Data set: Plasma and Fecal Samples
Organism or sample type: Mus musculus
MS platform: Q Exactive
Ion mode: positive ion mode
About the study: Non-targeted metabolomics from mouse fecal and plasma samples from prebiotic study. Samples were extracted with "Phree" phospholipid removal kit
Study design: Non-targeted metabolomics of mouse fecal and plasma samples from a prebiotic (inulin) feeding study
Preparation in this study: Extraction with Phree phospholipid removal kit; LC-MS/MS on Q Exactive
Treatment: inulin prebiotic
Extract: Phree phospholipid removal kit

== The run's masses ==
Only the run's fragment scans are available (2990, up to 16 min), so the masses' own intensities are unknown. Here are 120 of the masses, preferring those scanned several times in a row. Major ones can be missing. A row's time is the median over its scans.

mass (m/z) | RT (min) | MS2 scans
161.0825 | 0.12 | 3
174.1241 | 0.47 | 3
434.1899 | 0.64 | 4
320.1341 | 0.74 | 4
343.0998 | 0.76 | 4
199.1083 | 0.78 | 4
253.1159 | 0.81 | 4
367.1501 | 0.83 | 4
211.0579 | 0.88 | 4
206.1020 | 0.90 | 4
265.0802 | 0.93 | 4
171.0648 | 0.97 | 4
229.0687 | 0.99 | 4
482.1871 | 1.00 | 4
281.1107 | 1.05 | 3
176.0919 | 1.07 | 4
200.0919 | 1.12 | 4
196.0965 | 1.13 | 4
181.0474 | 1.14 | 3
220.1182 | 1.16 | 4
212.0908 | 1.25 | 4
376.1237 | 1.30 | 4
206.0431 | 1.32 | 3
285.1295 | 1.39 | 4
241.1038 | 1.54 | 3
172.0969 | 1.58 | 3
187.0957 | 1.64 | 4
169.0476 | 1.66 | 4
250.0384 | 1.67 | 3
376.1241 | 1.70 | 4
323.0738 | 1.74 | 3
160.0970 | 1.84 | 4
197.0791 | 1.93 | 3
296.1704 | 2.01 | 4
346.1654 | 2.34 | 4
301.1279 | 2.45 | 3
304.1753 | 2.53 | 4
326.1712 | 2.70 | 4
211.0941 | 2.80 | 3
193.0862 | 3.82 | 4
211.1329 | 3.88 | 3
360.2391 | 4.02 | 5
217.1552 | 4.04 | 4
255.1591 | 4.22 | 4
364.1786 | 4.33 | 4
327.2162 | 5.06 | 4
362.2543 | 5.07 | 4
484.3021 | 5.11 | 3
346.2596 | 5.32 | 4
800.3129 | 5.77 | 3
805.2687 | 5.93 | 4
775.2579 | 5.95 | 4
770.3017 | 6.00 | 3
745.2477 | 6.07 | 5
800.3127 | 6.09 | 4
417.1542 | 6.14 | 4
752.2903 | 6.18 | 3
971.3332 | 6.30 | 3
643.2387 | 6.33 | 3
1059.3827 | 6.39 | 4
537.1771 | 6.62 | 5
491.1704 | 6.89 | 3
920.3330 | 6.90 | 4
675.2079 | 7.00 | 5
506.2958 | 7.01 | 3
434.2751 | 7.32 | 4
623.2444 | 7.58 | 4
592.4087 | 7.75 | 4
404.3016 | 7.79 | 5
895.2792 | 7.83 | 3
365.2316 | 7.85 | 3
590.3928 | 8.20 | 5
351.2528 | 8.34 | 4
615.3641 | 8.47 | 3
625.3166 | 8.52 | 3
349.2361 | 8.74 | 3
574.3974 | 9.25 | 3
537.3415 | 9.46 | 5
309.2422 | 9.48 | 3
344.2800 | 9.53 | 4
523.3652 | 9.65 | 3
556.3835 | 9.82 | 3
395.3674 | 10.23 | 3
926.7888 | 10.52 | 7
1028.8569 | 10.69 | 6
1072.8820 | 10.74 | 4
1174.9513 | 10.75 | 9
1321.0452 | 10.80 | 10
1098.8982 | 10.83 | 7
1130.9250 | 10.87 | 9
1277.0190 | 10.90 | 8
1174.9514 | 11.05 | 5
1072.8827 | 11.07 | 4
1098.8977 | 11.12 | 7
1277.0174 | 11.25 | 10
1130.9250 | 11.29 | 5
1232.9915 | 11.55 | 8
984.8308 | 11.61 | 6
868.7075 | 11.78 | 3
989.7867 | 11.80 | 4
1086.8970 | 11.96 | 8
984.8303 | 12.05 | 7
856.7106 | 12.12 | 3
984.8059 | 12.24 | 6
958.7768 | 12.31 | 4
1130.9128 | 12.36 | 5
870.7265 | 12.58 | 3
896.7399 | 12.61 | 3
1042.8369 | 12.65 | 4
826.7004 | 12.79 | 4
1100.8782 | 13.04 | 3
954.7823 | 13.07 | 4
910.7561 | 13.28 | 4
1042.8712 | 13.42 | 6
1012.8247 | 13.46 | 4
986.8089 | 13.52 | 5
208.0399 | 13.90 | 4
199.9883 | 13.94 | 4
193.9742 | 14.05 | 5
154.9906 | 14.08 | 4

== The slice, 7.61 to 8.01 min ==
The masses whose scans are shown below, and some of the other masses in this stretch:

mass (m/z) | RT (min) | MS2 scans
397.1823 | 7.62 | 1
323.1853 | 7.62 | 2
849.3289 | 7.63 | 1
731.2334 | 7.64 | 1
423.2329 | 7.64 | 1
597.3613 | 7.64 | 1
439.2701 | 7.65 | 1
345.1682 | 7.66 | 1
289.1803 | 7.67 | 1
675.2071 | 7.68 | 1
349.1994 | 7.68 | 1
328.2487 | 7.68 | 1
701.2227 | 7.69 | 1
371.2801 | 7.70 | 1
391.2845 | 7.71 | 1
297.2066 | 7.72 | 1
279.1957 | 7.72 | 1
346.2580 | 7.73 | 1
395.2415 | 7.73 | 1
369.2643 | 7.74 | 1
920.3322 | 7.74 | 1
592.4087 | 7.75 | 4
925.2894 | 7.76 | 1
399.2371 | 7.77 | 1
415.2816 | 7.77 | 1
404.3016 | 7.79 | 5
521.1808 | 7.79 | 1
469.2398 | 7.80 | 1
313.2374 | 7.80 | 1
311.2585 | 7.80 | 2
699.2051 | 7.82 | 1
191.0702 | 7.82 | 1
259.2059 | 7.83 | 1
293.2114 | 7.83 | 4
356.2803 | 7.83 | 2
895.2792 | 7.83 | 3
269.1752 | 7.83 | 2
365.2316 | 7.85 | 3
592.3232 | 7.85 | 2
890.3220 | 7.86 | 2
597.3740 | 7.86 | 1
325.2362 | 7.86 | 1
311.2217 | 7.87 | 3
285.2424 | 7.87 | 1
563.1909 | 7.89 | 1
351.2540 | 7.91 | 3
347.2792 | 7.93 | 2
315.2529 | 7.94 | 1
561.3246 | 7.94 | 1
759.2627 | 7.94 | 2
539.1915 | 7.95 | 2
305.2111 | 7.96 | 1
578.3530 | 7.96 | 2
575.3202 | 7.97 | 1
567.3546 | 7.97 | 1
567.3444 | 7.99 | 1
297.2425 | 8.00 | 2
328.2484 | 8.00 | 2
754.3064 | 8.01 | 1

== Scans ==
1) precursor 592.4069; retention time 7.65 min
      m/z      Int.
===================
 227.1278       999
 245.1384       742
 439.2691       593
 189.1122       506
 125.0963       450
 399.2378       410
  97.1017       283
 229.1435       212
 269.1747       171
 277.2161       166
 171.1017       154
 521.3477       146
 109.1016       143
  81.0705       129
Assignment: Ion C30H58NO10+, likely [M+NH4]+ of C30H54O10; structure open. This ion alone may not settle the call.

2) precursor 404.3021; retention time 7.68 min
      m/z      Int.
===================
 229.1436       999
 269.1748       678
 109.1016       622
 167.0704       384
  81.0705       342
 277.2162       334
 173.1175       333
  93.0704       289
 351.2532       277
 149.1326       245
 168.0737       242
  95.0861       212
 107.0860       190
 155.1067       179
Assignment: Ion C21H42NO6+, likely [M+NH4]+ of C21H38O6; structure open.

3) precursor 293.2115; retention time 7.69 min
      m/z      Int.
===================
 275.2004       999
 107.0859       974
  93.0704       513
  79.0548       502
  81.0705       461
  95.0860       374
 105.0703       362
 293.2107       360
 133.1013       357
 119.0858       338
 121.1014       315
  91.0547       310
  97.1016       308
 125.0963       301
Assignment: Ion formula C18H29O3+; adduct and structure open.

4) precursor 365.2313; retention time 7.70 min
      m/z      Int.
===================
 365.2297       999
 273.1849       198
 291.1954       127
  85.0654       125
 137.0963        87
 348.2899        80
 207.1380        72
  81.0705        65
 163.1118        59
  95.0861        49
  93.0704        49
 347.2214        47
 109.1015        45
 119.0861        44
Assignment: Precursor loses H2O to 347.2214. By mass alone: 163.1118 C11H15O+, 137.0963 C9H13O+, 95.0861 C7H11+, 85.0654 C5H9O+, 81.0705 C6H9+. Candidate ion formulas, none certain: C21H33O5+ 0.83. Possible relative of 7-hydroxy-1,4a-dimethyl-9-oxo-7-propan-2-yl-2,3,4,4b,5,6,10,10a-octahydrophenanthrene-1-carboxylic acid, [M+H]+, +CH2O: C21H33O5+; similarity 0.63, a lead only.

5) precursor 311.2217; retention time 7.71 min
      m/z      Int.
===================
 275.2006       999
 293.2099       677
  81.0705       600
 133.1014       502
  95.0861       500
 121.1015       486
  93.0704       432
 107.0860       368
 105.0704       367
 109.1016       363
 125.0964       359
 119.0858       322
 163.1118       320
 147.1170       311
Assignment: Ion formula C18H31O4+; adduct and structure open. Likely class: Fatty Acyls.

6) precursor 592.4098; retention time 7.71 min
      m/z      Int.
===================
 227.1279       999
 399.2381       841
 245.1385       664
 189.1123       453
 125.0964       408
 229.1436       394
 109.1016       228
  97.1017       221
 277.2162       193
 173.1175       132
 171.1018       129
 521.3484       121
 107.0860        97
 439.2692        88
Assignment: By mass alone: 173.1175 C9H17O3+, 171.1018 C9H15O3+, 125.0964 C8H13O+, 109.1016 C8H13+, 97.1017 C7H13+.

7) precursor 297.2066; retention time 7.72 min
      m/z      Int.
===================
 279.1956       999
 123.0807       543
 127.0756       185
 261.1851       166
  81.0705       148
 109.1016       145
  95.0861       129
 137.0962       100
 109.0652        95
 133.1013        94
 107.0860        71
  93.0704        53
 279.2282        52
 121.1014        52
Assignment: Ion formula C17H29O4+; adduct and structure open.

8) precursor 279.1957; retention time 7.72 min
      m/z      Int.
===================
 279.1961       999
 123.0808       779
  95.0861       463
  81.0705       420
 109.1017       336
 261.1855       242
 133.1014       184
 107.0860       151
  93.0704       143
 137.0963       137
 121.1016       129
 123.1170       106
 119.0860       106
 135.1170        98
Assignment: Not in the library, but it fragments like b-Caryophyllene oxide (C=C1CCC2OC2(C)CCC2C1CC2(C)C) offset by +58.0055 = +C2H2O2. (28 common, 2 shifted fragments) Likely C17H26O3, observed as [M+H]+. Treat the relationship as a lead only.

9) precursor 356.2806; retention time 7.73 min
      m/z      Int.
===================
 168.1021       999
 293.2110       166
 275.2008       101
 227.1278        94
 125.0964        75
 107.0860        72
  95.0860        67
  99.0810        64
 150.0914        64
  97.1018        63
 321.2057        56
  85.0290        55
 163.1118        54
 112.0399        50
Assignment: Tentative composition C20H38NO4+.

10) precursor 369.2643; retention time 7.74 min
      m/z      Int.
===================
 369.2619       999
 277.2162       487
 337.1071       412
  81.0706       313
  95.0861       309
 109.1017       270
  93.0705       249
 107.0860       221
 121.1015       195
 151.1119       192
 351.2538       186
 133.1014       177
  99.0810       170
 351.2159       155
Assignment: Precursor loses H2O to 351.2538. By mass alone: 109.1017 C8H13+, 107.0860 C8H11+, 95.0861 C7H11+, 93.0705 C7H9+, 81.0706 C6H9+.

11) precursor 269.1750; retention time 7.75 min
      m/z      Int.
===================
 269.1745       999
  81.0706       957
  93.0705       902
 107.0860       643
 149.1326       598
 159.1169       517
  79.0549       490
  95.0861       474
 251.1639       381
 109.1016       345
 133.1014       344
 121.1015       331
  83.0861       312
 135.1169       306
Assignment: Ion formula C15H25O4+; adduct and structure open.

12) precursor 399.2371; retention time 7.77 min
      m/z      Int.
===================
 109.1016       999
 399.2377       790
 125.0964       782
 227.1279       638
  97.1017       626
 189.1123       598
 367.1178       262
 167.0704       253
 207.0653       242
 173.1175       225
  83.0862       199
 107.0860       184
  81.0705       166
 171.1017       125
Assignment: Ion C21H35O7+, likely [M+H]+ of C21H34O7; structure open.

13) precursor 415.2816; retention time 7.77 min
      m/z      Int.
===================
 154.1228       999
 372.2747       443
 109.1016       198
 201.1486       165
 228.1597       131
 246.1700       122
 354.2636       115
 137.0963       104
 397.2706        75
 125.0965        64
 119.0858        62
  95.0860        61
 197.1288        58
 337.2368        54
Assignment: Tentative composition C24H40NaO4+. The call may need more than this one scan. Some main peaks are unassigned, so the spectrum may be mixed.

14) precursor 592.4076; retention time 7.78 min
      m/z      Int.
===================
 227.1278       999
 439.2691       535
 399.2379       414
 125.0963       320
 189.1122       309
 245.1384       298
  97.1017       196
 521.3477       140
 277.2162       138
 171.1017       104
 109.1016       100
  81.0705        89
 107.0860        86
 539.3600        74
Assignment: By mass alone: 171.1017 C9H15O3+, 125.0963 C8H13O+, 109.1016 C8H13+, 97.1017 C7H13+, 81.0705 C6H9+.

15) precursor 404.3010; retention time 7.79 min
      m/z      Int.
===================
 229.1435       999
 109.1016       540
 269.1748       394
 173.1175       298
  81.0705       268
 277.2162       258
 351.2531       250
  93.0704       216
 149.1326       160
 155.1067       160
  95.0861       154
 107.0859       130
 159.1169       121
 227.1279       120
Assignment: Ion C21H42NO6+, likely [M+NH4]+ of C21H38O6; structure open.

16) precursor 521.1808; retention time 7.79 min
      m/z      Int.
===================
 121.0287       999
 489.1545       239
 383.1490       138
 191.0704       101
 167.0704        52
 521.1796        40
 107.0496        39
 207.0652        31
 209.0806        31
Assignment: Ion formula C29H29O9+; adduct and structure open.

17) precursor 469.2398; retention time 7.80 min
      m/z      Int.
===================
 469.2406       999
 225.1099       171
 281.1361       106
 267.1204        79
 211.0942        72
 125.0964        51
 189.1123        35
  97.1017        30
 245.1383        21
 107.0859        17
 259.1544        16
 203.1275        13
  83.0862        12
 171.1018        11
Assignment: Tentative composition C22H38NaO9+.

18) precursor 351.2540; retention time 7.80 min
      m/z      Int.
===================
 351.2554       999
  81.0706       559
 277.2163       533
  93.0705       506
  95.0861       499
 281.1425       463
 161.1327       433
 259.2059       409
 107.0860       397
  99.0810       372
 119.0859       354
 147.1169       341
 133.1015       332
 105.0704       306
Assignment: Ion C21H35O4+, likely [M+H]+ of C21H34O4; structure open.

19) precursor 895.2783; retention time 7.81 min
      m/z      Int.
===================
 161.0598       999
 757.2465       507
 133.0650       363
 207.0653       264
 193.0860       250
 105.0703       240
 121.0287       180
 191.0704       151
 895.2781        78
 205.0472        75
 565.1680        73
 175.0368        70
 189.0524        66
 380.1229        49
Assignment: Ion C46H48NaO17+, likely [M+Na]+ of C46H48O17; structure open.

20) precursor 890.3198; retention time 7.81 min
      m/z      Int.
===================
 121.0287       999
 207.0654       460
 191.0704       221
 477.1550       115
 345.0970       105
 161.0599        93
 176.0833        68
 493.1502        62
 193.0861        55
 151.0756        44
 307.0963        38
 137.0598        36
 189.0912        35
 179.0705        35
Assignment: Comes out with scan 19, and the two masses fit one molecule, C46H48O17, as [M+Na]+ there and [M+NH4]+ here. The ion is then C46H52NO17+.

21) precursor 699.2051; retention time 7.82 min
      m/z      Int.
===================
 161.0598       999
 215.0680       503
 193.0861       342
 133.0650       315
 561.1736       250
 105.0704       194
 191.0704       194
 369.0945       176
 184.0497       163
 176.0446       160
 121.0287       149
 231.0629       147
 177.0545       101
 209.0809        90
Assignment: [M+Na]+ of C36H36O13; a weak lead is COc1cc(C(O)C(COC(=O)c2ccc(O)cc2)Oc2c(OC)cc(C=CCOC(=O)c3ccc(O)cc3)cc2OC)cc(OC)c1O or something close to it. Likely class: Furanoid lignans.
Ranked candidates for C36H36O13 [M+Na]+:
- 0.25 COc1cc(C(O)C(COC(=O)c2ccc(O)cc2)Oc2c(OC)cc(C=CCOC(=O)c3ccc(O)cc3)cc2OC)cc(OC)c1O
- 0.10 Quiquelignan f, COc1ccc(C(O)C(COC(=O)c2ccc(O)cc2)Oc2c(OC)cc(C=CCOC(=O)c3ccc(O)cc3)cc2OC)c(OC)c1O
- 0.65 other

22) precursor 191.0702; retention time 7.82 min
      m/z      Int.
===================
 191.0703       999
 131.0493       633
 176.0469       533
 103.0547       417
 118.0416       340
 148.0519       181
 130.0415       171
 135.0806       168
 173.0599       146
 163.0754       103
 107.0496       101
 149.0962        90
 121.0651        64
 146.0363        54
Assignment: Ion formula C11H11O3+; adduct and structure open.

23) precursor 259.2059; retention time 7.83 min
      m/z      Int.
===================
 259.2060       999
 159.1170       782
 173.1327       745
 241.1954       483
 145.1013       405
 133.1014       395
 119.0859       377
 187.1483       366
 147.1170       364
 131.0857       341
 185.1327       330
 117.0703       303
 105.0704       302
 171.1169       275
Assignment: Ion formula C18H27O+; adduct and structure open.

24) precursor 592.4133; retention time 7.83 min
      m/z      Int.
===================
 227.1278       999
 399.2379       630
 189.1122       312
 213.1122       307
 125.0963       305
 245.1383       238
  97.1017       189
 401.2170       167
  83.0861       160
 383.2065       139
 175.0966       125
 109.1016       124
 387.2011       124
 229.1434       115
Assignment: By mass alone: 125.0963 C8H13O+, 109.1016 C8H13+, 97.1017 C7H13+, 83.0861 C6H11+.

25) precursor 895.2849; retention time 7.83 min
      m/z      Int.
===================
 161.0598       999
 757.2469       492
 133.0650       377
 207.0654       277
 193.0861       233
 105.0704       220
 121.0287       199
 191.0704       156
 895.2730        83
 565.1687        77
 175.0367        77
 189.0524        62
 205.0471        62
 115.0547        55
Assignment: By mass alone: 115.0547 C9H7+, 105.0704 C8H9+.

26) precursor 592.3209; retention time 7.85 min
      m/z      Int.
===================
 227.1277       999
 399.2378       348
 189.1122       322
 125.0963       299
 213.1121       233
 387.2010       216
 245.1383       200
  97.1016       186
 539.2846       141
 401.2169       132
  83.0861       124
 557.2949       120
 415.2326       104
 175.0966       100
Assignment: By mass alone: 125.0963 C8H13O+, 97.1016 C7H13+, 83.0861 C6H11+.

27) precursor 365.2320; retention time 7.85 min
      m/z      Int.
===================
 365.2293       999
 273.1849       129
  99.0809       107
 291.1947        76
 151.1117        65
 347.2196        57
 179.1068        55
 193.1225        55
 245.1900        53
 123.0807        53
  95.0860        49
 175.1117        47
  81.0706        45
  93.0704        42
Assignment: By mass alone: 151.1117 C10H15O+, 123.0807 C8H11O+, 99.0809 C6H11O+, 95.0860 C7H11+, 81.0706 C6H9+.

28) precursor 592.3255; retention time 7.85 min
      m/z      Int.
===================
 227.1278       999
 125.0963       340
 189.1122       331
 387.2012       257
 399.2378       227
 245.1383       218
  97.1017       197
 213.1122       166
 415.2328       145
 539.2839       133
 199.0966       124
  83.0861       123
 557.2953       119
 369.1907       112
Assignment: By mass alone: 125.0963 C8H13O+, 97.1017 C7H13+, 83.0861 C6H11+. Candidate ion formulas, none certain: C28H51NO10P+ 0.68. If right, neutral C28H50NO10P, [M+H]+.

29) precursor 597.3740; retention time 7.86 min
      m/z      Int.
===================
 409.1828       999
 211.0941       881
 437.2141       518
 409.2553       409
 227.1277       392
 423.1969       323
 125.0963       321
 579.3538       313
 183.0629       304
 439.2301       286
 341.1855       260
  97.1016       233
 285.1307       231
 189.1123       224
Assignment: By mass alone: 125.0963 C8H13O+, 97.1016 C7H13+.

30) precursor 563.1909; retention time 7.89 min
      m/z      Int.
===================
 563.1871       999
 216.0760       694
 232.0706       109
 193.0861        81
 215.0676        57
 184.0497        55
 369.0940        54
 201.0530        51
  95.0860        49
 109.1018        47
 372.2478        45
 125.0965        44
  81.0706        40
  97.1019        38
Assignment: By mass alone: 125.0965 C8H13O+, 109.1018 C8H13+, 97.1019 C7H13+, 95.0860 C7H11+, 81.0706 C6H9+. Candidate ion formulas, none certain: C29H32NaO10+ 0.08.

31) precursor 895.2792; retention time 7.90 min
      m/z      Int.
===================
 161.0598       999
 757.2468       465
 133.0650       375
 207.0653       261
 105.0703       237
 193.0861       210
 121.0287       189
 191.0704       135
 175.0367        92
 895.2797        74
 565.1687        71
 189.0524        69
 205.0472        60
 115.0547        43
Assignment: Ion C46H48NaO17+, likely [M+Na]+ of C46H48O17; structure open.

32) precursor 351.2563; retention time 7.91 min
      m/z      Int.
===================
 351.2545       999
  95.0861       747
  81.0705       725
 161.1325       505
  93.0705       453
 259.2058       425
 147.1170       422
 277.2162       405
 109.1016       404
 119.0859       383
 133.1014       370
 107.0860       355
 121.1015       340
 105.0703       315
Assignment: By mass alone: 161.1325 C12H17+, 147.1170 C11H15+, 95.0861 C7H11+, 93.0705 C7H9+, 81.0705 C6H9+. Candidate ion formulas, none certain: C18H39O4S+ 0.39.

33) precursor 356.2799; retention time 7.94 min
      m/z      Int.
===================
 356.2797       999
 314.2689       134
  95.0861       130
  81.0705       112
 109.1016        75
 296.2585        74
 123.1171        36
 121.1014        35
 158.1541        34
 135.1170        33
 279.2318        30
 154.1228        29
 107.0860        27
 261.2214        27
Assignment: Ion formula C20H38NO4+; adduct and structure open.

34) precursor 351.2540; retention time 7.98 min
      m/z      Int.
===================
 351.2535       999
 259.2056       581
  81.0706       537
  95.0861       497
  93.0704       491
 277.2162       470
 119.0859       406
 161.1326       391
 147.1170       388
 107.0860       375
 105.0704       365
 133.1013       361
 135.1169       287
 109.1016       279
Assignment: A weak lead: MG 18:3;O, C21H36O5, [M+H-H2O]+.

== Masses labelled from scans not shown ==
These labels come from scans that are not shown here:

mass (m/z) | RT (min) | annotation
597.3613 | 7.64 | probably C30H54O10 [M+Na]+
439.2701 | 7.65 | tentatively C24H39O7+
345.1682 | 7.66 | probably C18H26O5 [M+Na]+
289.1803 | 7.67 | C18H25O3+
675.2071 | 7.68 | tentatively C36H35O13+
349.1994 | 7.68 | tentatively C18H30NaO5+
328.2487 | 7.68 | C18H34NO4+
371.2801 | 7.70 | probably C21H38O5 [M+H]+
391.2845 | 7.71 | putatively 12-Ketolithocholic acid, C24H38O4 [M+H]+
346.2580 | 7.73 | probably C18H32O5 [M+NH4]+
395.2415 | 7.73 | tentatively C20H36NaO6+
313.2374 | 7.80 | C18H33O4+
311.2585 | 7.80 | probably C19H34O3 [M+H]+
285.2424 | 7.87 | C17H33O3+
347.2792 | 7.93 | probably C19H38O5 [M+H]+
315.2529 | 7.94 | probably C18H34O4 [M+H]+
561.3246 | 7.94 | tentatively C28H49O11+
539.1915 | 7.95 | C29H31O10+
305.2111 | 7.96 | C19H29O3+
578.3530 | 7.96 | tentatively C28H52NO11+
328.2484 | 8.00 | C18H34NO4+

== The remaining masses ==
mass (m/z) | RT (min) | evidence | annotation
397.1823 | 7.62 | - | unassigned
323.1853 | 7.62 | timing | probably [M+H]+ of the molecule that gives 345.1682 (C18H26O5)
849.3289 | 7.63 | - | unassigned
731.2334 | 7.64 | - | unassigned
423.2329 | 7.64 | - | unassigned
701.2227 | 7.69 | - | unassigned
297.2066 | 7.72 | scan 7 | C17H29O4+
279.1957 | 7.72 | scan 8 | probably C17H26O3 [M+H]+
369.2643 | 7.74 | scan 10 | unassigned
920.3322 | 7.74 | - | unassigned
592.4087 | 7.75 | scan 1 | probably C30H54O10 [M+NH4]+
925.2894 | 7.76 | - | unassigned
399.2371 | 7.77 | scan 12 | probably C21H34O7 [M+H]+
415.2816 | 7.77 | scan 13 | tentatively C24H40NaO4+ (the spectrum may be mixed)
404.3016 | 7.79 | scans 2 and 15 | probably C21H38O6 [M+NH4]+
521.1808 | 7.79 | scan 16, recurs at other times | C29H29O9+ (perhaps background, or a peak's tail)
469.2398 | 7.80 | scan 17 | tentatively C22H38NaO9+
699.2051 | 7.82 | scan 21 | tentatively COc1cc(C(O)C(COC(=O)c2ccc(O)cc2)Oc2c(OC)cc(C=CCOC(=O)c3ccc(O)cc3)cc2OC)cc(OC)c1O or an isomer, C36H36O13 [M+Na]+
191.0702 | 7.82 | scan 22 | C11H11O3+
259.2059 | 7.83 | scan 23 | C18H27O+
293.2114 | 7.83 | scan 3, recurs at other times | C18H29O3+ (perhaps background, or a peak's tail)
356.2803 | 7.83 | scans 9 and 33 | tentatively C20H38NO4+
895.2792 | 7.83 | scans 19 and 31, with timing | probably [M+Na]+ of the molecule that gives 890.3220 (C46H48O17)
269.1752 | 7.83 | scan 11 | C15H25O4+
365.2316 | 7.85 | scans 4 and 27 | unassigned
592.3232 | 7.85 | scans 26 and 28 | unassigned
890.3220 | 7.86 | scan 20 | probably C46H48O17 [M+NH4]+
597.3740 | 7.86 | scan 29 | unassigned
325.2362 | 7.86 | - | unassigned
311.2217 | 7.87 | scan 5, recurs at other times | C18H31O4+ (perhaps background, or a peak's tail)
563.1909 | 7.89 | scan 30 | unassigned
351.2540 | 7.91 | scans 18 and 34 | tentatively MG 18:3;O, C21H36O5 [M+H-H2O]+
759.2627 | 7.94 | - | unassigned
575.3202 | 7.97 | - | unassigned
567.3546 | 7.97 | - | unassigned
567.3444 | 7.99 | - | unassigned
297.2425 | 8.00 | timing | probably [M+H-H2O]+ of the molecule that gives 315.2529 (C18H34O4)
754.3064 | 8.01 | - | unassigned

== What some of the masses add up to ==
- At 7.66 min, 2 masses probably come from one molecule, C18H26O5: 345.1682 [M+Na]+ and 323.1853 [M+H]+.
- At 7.86 min, 2 masses probably come from one molecule, C46H48O17: 890.3220 [M+NH4]+ and 895.2792 [M+Na]+.
- At 7.94 min, 2 masses probably come from one molecule, C18H34O4: 315.2529 [M+H]+ and 297.2425 [M+H-H2O]+.